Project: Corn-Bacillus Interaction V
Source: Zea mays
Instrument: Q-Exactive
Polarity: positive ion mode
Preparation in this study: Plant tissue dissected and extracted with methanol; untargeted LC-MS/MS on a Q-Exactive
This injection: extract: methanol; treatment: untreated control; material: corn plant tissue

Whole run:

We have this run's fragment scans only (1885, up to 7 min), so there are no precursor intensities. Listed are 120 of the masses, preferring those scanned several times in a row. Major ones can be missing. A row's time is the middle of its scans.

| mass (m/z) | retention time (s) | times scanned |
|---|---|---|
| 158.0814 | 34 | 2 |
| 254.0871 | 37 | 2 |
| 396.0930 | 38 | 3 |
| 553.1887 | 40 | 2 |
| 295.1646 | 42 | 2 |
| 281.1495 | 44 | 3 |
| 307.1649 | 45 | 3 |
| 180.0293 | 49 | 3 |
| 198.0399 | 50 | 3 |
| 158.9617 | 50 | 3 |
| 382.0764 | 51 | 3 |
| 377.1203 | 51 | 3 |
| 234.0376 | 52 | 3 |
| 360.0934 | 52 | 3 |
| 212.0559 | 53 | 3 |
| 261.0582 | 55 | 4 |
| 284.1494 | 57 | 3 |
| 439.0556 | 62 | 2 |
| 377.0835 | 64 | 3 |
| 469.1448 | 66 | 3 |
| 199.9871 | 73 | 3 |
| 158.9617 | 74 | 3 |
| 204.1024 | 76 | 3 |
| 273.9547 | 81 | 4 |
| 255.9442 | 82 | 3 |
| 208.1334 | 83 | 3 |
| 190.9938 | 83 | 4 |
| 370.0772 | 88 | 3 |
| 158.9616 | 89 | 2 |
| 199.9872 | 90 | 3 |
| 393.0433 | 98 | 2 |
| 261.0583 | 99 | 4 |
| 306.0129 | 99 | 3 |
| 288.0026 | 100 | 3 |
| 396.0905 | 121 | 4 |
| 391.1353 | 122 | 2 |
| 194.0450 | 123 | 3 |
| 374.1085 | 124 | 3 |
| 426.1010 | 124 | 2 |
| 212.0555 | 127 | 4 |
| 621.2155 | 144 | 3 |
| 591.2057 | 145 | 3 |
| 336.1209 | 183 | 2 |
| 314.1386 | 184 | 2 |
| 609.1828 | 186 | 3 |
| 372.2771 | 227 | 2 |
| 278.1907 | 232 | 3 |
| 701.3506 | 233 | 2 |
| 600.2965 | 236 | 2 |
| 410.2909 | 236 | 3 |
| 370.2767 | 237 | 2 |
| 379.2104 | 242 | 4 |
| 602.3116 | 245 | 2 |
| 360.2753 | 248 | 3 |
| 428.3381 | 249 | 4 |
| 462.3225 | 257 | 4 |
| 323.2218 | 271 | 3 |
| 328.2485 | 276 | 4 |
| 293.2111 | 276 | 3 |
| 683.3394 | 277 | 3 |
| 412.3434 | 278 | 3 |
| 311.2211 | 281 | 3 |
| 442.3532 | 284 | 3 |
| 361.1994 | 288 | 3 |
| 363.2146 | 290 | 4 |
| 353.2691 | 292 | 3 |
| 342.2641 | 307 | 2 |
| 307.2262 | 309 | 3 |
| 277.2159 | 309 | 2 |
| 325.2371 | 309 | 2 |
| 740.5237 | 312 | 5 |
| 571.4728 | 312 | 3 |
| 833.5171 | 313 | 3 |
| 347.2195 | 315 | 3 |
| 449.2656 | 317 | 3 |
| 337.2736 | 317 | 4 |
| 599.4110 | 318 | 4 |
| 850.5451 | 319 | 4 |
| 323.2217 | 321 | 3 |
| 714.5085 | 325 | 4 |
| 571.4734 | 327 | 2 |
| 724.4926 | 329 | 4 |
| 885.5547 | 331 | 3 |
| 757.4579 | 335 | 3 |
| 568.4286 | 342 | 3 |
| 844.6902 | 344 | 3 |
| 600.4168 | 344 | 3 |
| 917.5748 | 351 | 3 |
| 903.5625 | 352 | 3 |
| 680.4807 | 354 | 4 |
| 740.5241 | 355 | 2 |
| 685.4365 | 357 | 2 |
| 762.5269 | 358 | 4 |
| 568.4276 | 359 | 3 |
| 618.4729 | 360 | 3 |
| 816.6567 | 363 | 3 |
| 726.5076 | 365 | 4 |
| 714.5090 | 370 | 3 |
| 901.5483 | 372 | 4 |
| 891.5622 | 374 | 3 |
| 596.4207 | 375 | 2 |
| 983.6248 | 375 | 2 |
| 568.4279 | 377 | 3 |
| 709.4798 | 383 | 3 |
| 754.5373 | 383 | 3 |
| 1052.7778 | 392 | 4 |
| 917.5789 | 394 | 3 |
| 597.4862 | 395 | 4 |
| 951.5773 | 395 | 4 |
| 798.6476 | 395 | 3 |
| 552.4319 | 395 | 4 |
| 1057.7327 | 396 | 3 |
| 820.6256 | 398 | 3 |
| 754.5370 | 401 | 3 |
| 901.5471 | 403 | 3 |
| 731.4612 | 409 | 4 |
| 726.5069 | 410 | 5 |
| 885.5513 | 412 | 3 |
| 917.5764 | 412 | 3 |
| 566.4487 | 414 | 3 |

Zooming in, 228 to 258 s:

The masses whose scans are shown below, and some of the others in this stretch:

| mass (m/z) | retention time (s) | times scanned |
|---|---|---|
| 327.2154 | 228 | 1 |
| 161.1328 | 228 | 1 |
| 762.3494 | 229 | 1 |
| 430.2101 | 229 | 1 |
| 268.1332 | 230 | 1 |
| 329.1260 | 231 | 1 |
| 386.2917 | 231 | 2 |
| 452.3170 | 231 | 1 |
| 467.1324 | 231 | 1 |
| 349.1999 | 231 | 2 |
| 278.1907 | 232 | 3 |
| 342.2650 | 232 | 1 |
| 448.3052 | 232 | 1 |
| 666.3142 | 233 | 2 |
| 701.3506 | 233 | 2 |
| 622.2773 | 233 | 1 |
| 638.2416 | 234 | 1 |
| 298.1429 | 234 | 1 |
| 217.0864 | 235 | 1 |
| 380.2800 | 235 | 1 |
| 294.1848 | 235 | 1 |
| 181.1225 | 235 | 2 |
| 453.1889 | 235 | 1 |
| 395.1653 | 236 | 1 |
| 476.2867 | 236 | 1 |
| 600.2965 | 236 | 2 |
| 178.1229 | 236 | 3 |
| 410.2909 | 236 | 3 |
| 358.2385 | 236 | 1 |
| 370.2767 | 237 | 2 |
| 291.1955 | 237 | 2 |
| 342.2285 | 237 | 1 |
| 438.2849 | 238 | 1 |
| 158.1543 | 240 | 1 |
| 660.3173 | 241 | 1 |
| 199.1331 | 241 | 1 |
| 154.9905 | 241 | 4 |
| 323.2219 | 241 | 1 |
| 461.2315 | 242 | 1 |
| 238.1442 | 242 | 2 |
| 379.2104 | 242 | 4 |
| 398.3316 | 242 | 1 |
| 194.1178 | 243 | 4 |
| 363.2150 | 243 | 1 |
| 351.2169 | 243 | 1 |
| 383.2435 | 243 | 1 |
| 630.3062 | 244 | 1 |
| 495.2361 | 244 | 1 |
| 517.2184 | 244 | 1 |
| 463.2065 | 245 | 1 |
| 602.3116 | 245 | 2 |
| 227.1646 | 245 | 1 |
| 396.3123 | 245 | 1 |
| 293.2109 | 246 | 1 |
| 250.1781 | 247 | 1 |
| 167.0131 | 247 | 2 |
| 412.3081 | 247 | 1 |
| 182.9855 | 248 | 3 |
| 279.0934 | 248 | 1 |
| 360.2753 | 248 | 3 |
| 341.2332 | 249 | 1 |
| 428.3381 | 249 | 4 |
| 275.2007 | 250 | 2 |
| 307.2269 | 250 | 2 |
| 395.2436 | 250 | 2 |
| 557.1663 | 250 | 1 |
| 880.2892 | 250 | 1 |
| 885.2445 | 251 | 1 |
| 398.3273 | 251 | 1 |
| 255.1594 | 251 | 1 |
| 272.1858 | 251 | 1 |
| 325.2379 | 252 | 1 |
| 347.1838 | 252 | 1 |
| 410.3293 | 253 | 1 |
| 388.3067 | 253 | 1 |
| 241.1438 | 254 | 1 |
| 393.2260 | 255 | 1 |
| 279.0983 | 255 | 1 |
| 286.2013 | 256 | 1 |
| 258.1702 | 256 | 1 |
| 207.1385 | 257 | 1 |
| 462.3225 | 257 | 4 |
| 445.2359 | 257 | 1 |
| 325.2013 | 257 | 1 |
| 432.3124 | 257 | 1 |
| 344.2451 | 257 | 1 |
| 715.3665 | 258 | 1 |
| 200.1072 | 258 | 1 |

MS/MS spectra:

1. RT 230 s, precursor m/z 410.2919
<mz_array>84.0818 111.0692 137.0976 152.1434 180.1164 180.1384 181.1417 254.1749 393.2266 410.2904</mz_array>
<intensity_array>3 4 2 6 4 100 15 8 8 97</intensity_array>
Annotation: Best ion formula, uncertain: C23H40NO5+. This scan alone may not settle the call.
Fragment ions: 410.2904 C23H40NO5+ (precursor); 254.1749 C14H24NO3+; 180.1384 C11H18NO+; 152.1434 C10H18N+

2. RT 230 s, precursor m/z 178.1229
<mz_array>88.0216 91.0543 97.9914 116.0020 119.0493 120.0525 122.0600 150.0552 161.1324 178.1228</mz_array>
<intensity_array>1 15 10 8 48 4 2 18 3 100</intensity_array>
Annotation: The ion is C11H16NO+.
Fragment ions: 178.1228 C11H16NO+ (precursor); 119.0493 C8H7O+ (loss of C3H9N); 91.0543 C7H7+ (loss of C4H9NO)

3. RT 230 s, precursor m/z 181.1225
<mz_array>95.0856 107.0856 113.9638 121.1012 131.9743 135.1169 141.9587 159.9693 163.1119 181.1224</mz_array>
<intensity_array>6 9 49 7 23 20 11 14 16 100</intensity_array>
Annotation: C11H17O2+; most likely C11H16O2 as [M+H]+. No structure assigned.

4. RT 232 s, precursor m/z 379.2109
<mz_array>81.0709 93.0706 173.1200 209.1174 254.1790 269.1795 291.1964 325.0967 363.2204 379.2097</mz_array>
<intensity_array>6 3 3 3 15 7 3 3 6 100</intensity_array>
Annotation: Best ion formula, uncertain: C17H27N6O4+. This spectrum alone may not be enough to confirm it.

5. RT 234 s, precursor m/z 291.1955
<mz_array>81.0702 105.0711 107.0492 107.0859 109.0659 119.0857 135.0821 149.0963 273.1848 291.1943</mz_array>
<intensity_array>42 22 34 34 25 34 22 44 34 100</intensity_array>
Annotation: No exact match. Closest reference: FA 18:3;O2 ([M+H-H2O]+ 293.2111), shifted by -2.0157 (-H2). That gives C18H27O3+. The scaffold is a hypothesis.
Fragment ions: 291.1943 C18H27O3+ (precursor); 273.1848 C18H25O2+ (loss of H2O); 149.0963 C10H13O+; 119.0857 C9H11+; 109.0659 C7H9O+; 107.0859 C8H11+; 107.0492 C7H7O+; 81.0702 C6H9+

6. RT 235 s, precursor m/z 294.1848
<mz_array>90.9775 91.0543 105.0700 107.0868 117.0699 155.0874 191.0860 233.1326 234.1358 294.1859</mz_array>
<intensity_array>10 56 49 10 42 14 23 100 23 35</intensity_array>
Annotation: The ion is C20H24NO+. Likely class: Dibenzocycloheptenes.
Fragment ions: 294.1859 C20H24NO+ (precursor); 233.1326 C18H17+ (loss of C2H7NO); 191.0860 C15H11+; 117.0699 C9H9+; 105.0700 C8H9+; 91.0543 C7H7+

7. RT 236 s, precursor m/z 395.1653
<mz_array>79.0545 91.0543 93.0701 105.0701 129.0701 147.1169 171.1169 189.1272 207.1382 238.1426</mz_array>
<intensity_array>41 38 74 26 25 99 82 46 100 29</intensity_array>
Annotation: Small ions: 171.1169 C13H15+, 147.1169 C11H15+, 129.0701 C10H9+, 105.0701 C8H9+, 93.0701 C7H9+, 91.0543 C7H7+, 79.0545 C6H7+. Commonly read as 91.0543 (benzyl or tropylium), though other structures fit. Formula: undetermined. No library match.

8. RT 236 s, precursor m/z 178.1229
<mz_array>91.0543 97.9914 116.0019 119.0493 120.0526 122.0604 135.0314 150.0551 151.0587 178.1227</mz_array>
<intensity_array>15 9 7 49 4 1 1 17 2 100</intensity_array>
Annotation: The ion is C11H16NO+.
Fragment ions: 178.1227 C11H16NO+ (precursor); 119.0493 C8H7O+ (loss of C3H9N); 91.0543 C7H7+ (loss of C4H9NO)

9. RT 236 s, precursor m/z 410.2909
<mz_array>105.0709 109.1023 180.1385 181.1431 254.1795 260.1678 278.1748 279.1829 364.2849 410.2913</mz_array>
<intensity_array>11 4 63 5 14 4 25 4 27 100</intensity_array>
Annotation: Best ion formula, uncertain: C23H40NO5+.
Fragment ions: 410.2913 C23H40NO5+ (precursor); 364.2849 C22H38NO3+ (loss of CH2O2); 278.1748 C16H24NO3+; 180.1385 C11H18NO+; 109.1023 C8H13+; 105.0709 C8H9+

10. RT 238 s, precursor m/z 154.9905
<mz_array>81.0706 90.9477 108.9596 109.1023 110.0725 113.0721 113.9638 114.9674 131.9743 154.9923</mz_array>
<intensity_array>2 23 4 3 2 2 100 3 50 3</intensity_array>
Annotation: Reads as inorganic or metal-containing ion.

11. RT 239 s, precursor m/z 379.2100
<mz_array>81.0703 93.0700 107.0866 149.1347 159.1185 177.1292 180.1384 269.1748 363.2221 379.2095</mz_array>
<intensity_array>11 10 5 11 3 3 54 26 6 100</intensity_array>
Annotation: Small ions: 107.0866 C8H11+, 93.0700 C7H9+, 81.0703 C6H9+. Formula: undetermined. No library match.

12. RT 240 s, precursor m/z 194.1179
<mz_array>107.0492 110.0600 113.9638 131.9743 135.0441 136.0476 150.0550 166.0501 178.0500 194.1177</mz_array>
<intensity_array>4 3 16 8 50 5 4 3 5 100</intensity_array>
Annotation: Best ion formula, uncertain: C11H16NO2+.
Fragment ions: 194.1177 C11H16NO2+ (precursor); 150.0550 C8H8NO2+ (loss of C3H8); 135.0441 C8H7O2+ (loss of C3H9N); 110.0600 C6H8NO+ (loss of C5H8O); 107.0492 C7H7O+ (loss of C4H9NO)

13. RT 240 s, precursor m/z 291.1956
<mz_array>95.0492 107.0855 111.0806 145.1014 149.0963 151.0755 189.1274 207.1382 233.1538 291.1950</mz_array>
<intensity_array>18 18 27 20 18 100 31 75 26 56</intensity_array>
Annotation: The ion is C18H27O3+.
Fragment ions: 291.1950 C18H27O3+ (precursor); 233.1538 C15H21O2+ (loss of C3H6O); 207.1382 C13H19O2+ (loss of C5H8O); 189.1274 C13H17O+; 151.0755 C9H11O2+; 149.0963 C10H13O+; 145.1014 C11H13+; 111.0806 C7H11O+; 107.0855 C8H11+; 95.0492 C6H7O+

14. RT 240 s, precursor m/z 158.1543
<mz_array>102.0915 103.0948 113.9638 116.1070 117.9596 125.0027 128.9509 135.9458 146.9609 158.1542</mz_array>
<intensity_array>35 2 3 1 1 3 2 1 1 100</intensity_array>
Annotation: C9H20NO+; most likely C9H19NO as [M+H]+. No structure assigned.
Fragment ions: 158.1542 C9H20NO+ (precursor); 116.1070 C6H14NO+ (loss of C3H6); 102.0915 C5H12NO+ (loss of C4H8)

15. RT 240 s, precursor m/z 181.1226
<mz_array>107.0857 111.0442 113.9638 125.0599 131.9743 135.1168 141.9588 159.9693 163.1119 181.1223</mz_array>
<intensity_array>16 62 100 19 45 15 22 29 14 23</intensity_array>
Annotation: C11H17O2+; most likely C11H16O2 as [M+H]+. No structure assigned. Some main peaks are unassigned, so the spectrum may be mixed.

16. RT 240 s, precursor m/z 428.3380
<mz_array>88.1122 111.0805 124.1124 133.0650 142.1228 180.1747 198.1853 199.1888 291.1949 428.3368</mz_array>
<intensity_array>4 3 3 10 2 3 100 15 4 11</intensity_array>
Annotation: Best ion formula, uncertain: C24H46NO5+. This scan alone may not settle the call.
Fragment ions: 428.3368 C24H46NO5+ (precursor); 198.1853 C12H24NO+; 133.0650 C9H9O+

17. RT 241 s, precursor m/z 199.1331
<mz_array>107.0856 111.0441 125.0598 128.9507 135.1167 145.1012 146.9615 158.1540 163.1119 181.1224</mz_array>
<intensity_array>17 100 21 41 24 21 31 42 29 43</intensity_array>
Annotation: C11H19O3+; most likely C11H18O3 as [M+H]+. No structure assigned.
Fragment ions: 181.1224 C11H17O2+ (loss of H2O); 163.1119 C11H15O+ (loss of 2 H2O); 145.1012 C11H13+ (loss of 3 H2O); 135.1167 C10H15+ (loss of CH2O2 + H2O); 125.0598 C7H9O2+ (loss of C4H10O); 111.0441 C6H7O2+ (loss of C5H12O); 107.0856 C8H11+ (loss of C3H8O3)

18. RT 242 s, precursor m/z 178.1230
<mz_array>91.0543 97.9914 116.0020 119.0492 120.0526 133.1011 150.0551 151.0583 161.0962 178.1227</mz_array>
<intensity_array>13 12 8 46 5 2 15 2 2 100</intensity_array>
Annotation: The ion is C11H16NO+.
Fragment ions: 178.1227 C11H16NO+ (precursor); 161.0962 C11H13O+ (loss of NH3); 133.1011 C10H13+ (loss of CH3NO); 119.0492 C8H7O+ (loss of C3H9N); 91.0543 C7H7+ (loss of C4H9NO)

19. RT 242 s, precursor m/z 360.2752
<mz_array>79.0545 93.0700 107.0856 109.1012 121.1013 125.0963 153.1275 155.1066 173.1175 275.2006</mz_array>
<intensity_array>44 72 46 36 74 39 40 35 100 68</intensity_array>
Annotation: C19H38NO5+; most likely C19H34O5 as [M+NH4]+. No structure assigned.
Fragment ions: 275.2006 C18H27O2+; 173.1175 C9H17O3+; 155.1066 C9H15O2+; 153.1275 C10H17O+; 125.0963 C8H13O+; 121.1013 C9H13+; 109.1012 C8H13+; 107.0856 C8H11+; 93.0700 C7H9+; 79.0545 C6H7+

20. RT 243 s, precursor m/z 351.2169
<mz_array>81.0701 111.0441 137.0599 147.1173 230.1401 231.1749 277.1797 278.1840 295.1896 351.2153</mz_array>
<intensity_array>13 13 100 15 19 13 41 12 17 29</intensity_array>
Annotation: The ion is C20H31O5+.
Fragment ions: 351.2153 C20H31O5+ (precursor); 295.1896 C17H27O4+ (loss of C3H4O); 277.1797 C17H25O3+ (loss of C3H6O2); 231.1749 C16H23O+; 147.1173 C11H15+; 137.0599 C8H9O2+; 111.0441 C6H7O2+; 81.0701 C6H9+

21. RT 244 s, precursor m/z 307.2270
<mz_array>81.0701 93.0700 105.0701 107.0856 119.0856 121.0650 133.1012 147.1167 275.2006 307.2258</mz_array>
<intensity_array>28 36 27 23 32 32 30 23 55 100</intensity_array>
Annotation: Elutes with scan 19, and the two masses fit one molecule, C19H34O5, as [M+NH4]+ there and [M+H-2H2O]+ here. The ion is then C19H31O3+.
Fragment ions: 307.2258 C19H31O3+ (precursor); 275.2006 C18H27O2+ (loss of CH4O); 147.1167 C11H15+; 133.1012 C10H13+; 121.0650 C8H9O+; 119.0856 C9H11+; 107.0856 C8H11+; 105.0701 C8H9+; 93.0700 C7H9+; 81.0701 C6H9+

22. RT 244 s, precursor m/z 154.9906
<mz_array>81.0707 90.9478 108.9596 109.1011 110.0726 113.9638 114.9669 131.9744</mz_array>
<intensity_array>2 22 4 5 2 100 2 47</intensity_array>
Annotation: Reads as inorganic or metal-containing ion.

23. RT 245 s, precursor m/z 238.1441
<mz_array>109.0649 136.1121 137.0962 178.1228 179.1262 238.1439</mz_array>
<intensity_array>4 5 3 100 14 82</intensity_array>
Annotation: C13H20NO3+; most likely C13H19NO3 as [M+H]+. No structure assigned.
Fragment ions: 238.1439 C13H20NO3+ (precursor); 178.1228 C11H16NO+ (loss of C2H4O2); 136.1121 C9H14N+; 109.0649 C7H9O+

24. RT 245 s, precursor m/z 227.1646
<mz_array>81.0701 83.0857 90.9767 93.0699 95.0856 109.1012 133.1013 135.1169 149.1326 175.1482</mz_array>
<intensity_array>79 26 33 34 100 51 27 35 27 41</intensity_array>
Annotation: The ion is C13H23O3+.
Fragment ions: 149.1326 C11H17+ (loss of C2H6O3); 135.1169 C10H15+ (loss of C3H8O3); 133.1013 C10H13+; 109.1012 C8H13+; 95.0856 C7H11+; 93.0699 C7H9+; 83.0857 C6H11+; 81.0701 C6H9+

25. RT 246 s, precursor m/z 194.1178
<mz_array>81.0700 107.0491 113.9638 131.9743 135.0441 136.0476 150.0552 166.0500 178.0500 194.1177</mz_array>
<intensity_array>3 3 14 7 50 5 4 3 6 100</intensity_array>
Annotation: Best ion formula, uncertain: C11H16NO2+.
Fragment ions: 194.1177 C11H16NO2+ (precursor); 150.0552 C8H8NO2+ (loss of C3H8); 135.0441 C8H7O2+ (loss of C3H9N); 107.0491 C7H7O+ (loss of C4H9NO); 81.0700 C6H9+

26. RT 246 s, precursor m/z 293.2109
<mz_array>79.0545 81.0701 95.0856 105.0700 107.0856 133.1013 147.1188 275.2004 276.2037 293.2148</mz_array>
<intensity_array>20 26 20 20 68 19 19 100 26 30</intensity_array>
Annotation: The ion is C18H29O3+. Likely class: Fatty Acyls.
Fragment ions: 293.2148 C18H29O3+ (precursor); 275.2004 C18H27O2+ (loss of H2O); 133.1013 C10H13+; 107.0856 C8H11+; 105.0700 C8H9+; 95.0856 C7H11+; 81.0701 C6H9+; 79.0545 C6H7+

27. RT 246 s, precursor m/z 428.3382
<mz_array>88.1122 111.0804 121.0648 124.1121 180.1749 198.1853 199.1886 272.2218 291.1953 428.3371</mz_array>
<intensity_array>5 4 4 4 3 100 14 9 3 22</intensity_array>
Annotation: Best ion formula, uncertain: C24H46NO5+. This scan alone may not settle the call.
Fragment ions: 428.3371 C24H46NO5+ (precursor); 272.2218 C15H30NO3+; 198.1853 C12H24NO+; 88.1122 C5H14N+

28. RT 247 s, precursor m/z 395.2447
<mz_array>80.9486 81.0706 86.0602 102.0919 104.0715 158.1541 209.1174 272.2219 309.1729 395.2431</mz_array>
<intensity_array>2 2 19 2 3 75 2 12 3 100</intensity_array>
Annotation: Small ions: 86.0602 C4H8NO+. Ranked ion formulas (unconfirmed): C23H31N4O2+ 0.42. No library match.

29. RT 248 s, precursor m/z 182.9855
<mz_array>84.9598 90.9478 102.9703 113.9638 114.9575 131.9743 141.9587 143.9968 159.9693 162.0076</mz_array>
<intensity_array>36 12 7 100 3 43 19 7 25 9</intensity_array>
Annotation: Reads as inorganic or metal-containing ion.

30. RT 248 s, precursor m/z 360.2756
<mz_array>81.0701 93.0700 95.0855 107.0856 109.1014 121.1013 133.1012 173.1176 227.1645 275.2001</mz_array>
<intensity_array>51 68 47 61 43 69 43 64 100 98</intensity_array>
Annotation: C19H38NO5+; most likely C19H34O5 as [M+NH4]+. No structure assigned.
Fragment ions: 275.2001 C18H27O2+; 227.1645 C13H23O3+; 173.1176 C9H17O3+; 133.1012 C10H13+; 121.1013 C9H13+; 109.1014 C8H13+; 107.0856 C8H11+; 95.0855 C7H11+; 93.0700 C7H9+; 81.0701 C6H9+

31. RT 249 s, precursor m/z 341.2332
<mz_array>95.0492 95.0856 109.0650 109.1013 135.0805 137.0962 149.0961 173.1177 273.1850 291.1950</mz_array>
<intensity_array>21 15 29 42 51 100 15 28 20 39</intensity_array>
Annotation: Best ion formula, uncertain: C19H33O5+.
Fragment ions: 291.1950 C18H27O3+; 273.1850 C18H25O2+; 173.1177 C9H17O3+; 149.0961 C10H13O+; 137.0962 C9H13O+; 135.0805 C9H11O+; 109.1013 C8H13+; 109.0650 C7H9O+; 95.0856 C7H11+; 95.0492 C6H7O+

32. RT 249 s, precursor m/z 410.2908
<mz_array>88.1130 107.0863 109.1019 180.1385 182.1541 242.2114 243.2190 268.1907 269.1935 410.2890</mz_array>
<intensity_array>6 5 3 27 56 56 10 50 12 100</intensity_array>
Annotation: Best ion formula, uncertain: C23H40NO5+.
Fragment ions: 410.2890 C23H40NO5+ (precursor); 268.1907 C15H26NO3+; 242.2114 C14H28NO2+; 182.1541 C11H20NO+; 180.1385 C11H18NO+; 109.1019 C8H13+; 107.0863 C8H11+; 88.1130 C5H14N+

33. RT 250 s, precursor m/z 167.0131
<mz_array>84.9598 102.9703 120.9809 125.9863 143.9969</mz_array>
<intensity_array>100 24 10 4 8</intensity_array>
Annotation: Reads as inorganic or metal-containing ion.

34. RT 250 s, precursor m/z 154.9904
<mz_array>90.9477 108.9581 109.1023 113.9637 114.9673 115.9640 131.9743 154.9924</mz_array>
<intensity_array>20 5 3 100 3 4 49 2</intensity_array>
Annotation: Reads as inorganic or metal-containing ion.

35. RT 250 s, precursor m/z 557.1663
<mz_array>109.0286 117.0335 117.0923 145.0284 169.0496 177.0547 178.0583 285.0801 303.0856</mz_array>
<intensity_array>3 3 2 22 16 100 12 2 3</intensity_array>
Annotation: The ion is C28H29O12+. Likely class: Cinnamic acids and derivatives.
Fragment ions: 177.0547 C10H9O3+; 169.0496 C8H9O4+; 145.0284 C9H5O2+

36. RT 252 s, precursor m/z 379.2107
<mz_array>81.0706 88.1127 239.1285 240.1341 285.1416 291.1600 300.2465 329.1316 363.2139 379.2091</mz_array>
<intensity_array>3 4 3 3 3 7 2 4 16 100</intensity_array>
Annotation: Small ions: 88.1127 C5H14N+, 81.0706 C6H9+. Formula: undetermined. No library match.

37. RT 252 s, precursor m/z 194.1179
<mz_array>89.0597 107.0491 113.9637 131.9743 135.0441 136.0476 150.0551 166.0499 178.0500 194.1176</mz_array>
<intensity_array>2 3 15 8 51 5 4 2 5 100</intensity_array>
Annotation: Best ion formula, uncertain: C11H16NO2+.
Fragment ions: 194.1176 C11H16NO2+ (precursor); 150.0551 C8H8NO2+ (loss of C3H8); 135.0441 C8H7O2+ (loss of C3H9N); 107.0491 C7H7O+ (loss of C4H9NO)

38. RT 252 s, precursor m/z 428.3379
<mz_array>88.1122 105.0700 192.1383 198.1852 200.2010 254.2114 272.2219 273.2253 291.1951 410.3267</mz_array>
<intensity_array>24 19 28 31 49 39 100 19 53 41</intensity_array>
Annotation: Best ion formula, uncertain: C24H46NO5+.
Fragment ions: 410.3267 C24H44NO4+ (loss of H2O); 272.2219 C15H30NO3+; 254.2114 C15H28NO2+; 200.2010 C12H26NO+; 198.1852 C12H24NO+; 192.1383 C12H18NO+; 105.0700 C8H9+; 88.1122 C5H14N+

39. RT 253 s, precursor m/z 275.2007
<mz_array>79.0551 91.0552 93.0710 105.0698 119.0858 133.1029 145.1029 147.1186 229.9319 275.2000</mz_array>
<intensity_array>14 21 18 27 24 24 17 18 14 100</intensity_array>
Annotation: The ion is C18H27O2+. This scan alone may not settle the call.

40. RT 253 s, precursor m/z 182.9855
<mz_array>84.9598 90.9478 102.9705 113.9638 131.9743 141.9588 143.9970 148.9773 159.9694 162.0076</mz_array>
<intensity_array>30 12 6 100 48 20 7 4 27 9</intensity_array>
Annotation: Reads as inorganic or metal-containing ion.

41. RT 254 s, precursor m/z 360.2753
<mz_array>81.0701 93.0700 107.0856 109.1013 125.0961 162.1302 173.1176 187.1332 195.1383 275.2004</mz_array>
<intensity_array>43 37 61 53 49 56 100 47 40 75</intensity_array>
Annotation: C19H38NO5+; most likely C19H34O5 as [M+NH4]+. No structure assigned.
Fragment ions: 275.2004 C18H27O2+; 195.1383 C12H19O2+; 187.1332 C10H19O3+; 173.1176 C9H17O3+; 125.0961 C8H13O+; 109.1013 C8H13+; 107.0856 C8H11+; 93.0700 C7H9+; 81.0701 C6H9+

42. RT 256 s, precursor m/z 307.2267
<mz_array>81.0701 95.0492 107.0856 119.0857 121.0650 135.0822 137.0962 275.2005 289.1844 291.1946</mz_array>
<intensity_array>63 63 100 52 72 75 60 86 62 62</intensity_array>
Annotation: This mass peaks at the same time as that of scan 19, and together they fit one molecule, C19H34O5, as [M+NH4]+ there and [M+H-2H2O]+ here. The ion is then C19H31O3+.
Fragment ions: 291.1946 C18H27O3+ (loss of CH4); 275.2005 C18H27O2+ (loss of CH4O); 137.0962 C9H13O+; 121.0650 C8H9O+; 119.0857 C9H11+; 107.0856 C8H11+; 95.0492 C6H7O+; 81.0701 C6H9+

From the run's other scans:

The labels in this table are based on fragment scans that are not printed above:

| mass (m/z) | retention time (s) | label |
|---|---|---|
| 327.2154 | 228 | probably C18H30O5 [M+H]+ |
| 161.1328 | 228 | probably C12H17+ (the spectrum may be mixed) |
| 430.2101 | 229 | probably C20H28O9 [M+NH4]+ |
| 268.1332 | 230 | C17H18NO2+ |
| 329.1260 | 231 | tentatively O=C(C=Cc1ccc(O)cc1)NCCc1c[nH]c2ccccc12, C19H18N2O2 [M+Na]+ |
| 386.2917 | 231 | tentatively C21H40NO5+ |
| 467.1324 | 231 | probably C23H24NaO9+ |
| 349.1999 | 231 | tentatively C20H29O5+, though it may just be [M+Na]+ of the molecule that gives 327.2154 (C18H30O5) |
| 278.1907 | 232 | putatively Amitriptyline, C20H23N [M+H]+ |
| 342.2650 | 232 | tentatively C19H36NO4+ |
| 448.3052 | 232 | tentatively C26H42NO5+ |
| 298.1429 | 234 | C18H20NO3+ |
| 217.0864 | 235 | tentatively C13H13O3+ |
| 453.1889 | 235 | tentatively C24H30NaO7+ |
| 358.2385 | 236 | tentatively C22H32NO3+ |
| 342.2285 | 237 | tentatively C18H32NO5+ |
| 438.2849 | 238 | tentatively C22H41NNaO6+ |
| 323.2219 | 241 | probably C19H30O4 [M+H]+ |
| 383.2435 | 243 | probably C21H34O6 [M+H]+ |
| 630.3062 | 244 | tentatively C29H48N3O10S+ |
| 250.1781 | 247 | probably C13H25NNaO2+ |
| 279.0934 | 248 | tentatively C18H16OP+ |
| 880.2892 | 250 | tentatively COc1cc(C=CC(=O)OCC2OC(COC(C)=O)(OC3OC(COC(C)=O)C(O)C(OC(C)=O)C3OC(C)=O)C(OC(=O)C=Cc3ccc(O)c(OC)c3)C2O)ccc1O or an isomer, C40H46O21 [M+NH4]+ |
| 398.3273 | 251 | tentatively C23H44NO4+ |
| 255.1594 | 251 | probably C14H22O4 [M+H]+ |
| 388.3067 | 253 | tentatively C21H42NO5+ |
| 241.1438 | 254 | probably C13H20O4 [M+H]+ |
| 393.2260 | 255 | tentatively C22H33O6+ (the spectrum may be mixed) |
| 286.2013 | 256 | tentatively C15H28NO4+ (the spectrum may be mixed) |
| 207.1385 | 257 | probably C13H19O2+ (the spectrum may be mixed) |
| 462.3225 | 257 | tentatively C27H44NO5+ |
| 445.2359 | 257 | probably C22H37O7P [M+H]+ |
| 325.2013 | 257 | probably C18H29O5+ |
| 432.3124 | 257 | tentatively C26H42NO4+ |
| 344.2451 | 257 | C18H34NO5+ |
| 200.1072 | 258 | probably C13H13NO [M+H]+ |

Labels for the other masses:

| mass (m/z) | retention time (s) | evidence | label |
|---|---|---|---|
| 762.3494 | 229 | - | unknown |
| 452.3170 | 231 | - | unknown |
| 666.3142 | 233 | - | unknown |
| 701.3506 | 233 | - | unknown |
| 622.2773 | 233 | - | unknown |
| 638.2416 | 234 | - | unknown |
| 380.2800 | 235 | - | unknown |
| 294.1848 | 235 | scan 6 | C20H24NO+ |
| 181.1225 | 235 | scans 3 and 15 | probably C11H16O2 [M+H]+ |
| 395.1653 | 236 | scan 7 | unknown |
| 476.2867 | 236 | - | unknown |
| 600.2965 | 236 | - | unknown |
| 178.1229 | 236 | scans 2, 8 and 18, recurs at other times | C11H16NO+ (perhaps background, or a peak's tail) |
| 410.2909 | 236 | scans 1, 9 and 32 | tentatively C23H40NO5+ |
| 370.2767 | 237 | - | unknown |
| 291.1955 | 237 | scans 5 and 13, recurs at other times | C18H27O3+ (perhaps background, or a peak's tail) |
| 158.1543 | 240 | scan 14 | probably C9H19NO [M+H]+ |
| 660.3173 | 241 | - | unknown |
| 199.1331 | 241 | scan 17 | probably C11H18O3 [M+H]+ |
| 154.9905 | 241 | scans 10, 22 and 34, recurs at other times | probably an inorganic or metal-containing ion (perhaps background, or a peak's tail) |
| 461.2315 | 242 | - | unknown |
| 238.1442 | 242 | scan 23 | probably C13H19NO3 [M+H]+ |
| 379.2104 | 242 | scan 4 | tentatively C17H27N6O4+ |
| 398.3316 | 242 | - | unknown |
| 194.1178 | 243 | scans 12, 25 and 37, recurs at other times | tentatively C11H16NO2+ (perhaps background, or a peak's tail) |
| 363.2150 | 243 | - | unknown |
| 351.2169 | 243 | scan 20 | C20H31O5+ |
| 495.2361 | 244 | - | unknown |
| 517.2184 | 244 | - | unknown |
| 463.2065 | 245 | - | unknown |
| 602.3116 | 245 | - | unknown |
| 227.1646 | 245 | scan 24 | C13H23O3+ |
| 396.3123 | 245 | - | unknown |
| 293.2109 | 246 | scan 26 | C18H29O3+ |
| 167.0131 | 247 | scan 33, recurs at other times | probably an inorganic or metal-containing ion (perhaps background, or a peak's tail) |
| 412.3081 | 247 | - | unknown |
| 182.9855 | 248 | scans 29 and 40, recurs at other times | probably an inorganic or metal-containing ion (perhaps background, or a peak's tail) |
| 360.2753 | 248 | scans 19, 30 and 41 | probably C19H34O5 [M+NH4]+ |
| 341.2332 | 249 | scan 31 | tentatively C19H33O5+ |
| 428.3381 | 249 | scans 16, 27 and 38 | tentatively C24H46NO5+ |
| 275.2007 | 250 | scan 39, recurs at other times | probably C18H27O2+ (perhaps background, or a peak's tail) |
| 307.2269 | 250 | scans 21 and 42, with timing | probably [M+H-2H2O]+ of the molecule that gives 360.2753 (C19H34O5) |
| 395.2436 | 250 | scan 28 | unknown |
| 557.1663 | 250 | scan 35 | C28H29O12+ |
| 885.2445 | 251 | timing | probably [M+Na]+ of the molecule that gives 880.2892 (C40H46O21) |
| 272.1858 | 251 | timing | probably [M+NH4]+ of the molecule that gives 255.1594 (C14H22O4) |
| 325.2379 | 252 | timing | probably [M+H-H2O]+ of the molecule that gives 360.2753 (C19H34O5) |
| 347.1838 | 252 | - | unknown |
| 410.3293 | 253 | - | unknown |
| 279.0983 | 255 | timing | probably [M+K]+ of the molecule that gives 241.1438 (C13H20O4) |
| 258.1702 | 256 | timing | probably [M+NH4]+ of the molecule that gives 241.1438 (C13H20O4) |
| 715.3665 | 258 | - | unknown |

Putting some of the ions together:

- At 248 s, 3 masses probably come from one molecule, C19H34O5: 360.2753 [M+NH4]+, 325.2379 [M+H-H2O]+ and 307.2269 [M+H-2H2O]+.
- At 250 s, 2 masses probably come from one molecule, tentatively COc1cc(C=CC(=O)OCC2OC(COC(C)=O)(OC3OC(COC(C)=O)C(O)C(OC(C)=O)C3OC(C)=O)C(OC(=O)C=Cc3ccc(O)c(OC)c3)C2O)ccc1O or an isomer (C40H46O21): 880.2892 [M+NH4]+ and 885.2445 [M+Na]+.
- At 251 s, 2 masses probably come from one molecule, C14H22O4: 255.1594 [M+H]+ and 272.1858 [M+NH4]+.
- At 254 s, 3 masses probably come from one molecule, C13H20O4: 241.1438 [M+H]+, 258.1702 [M+NH4]+ and 279.0983 [M+K]+.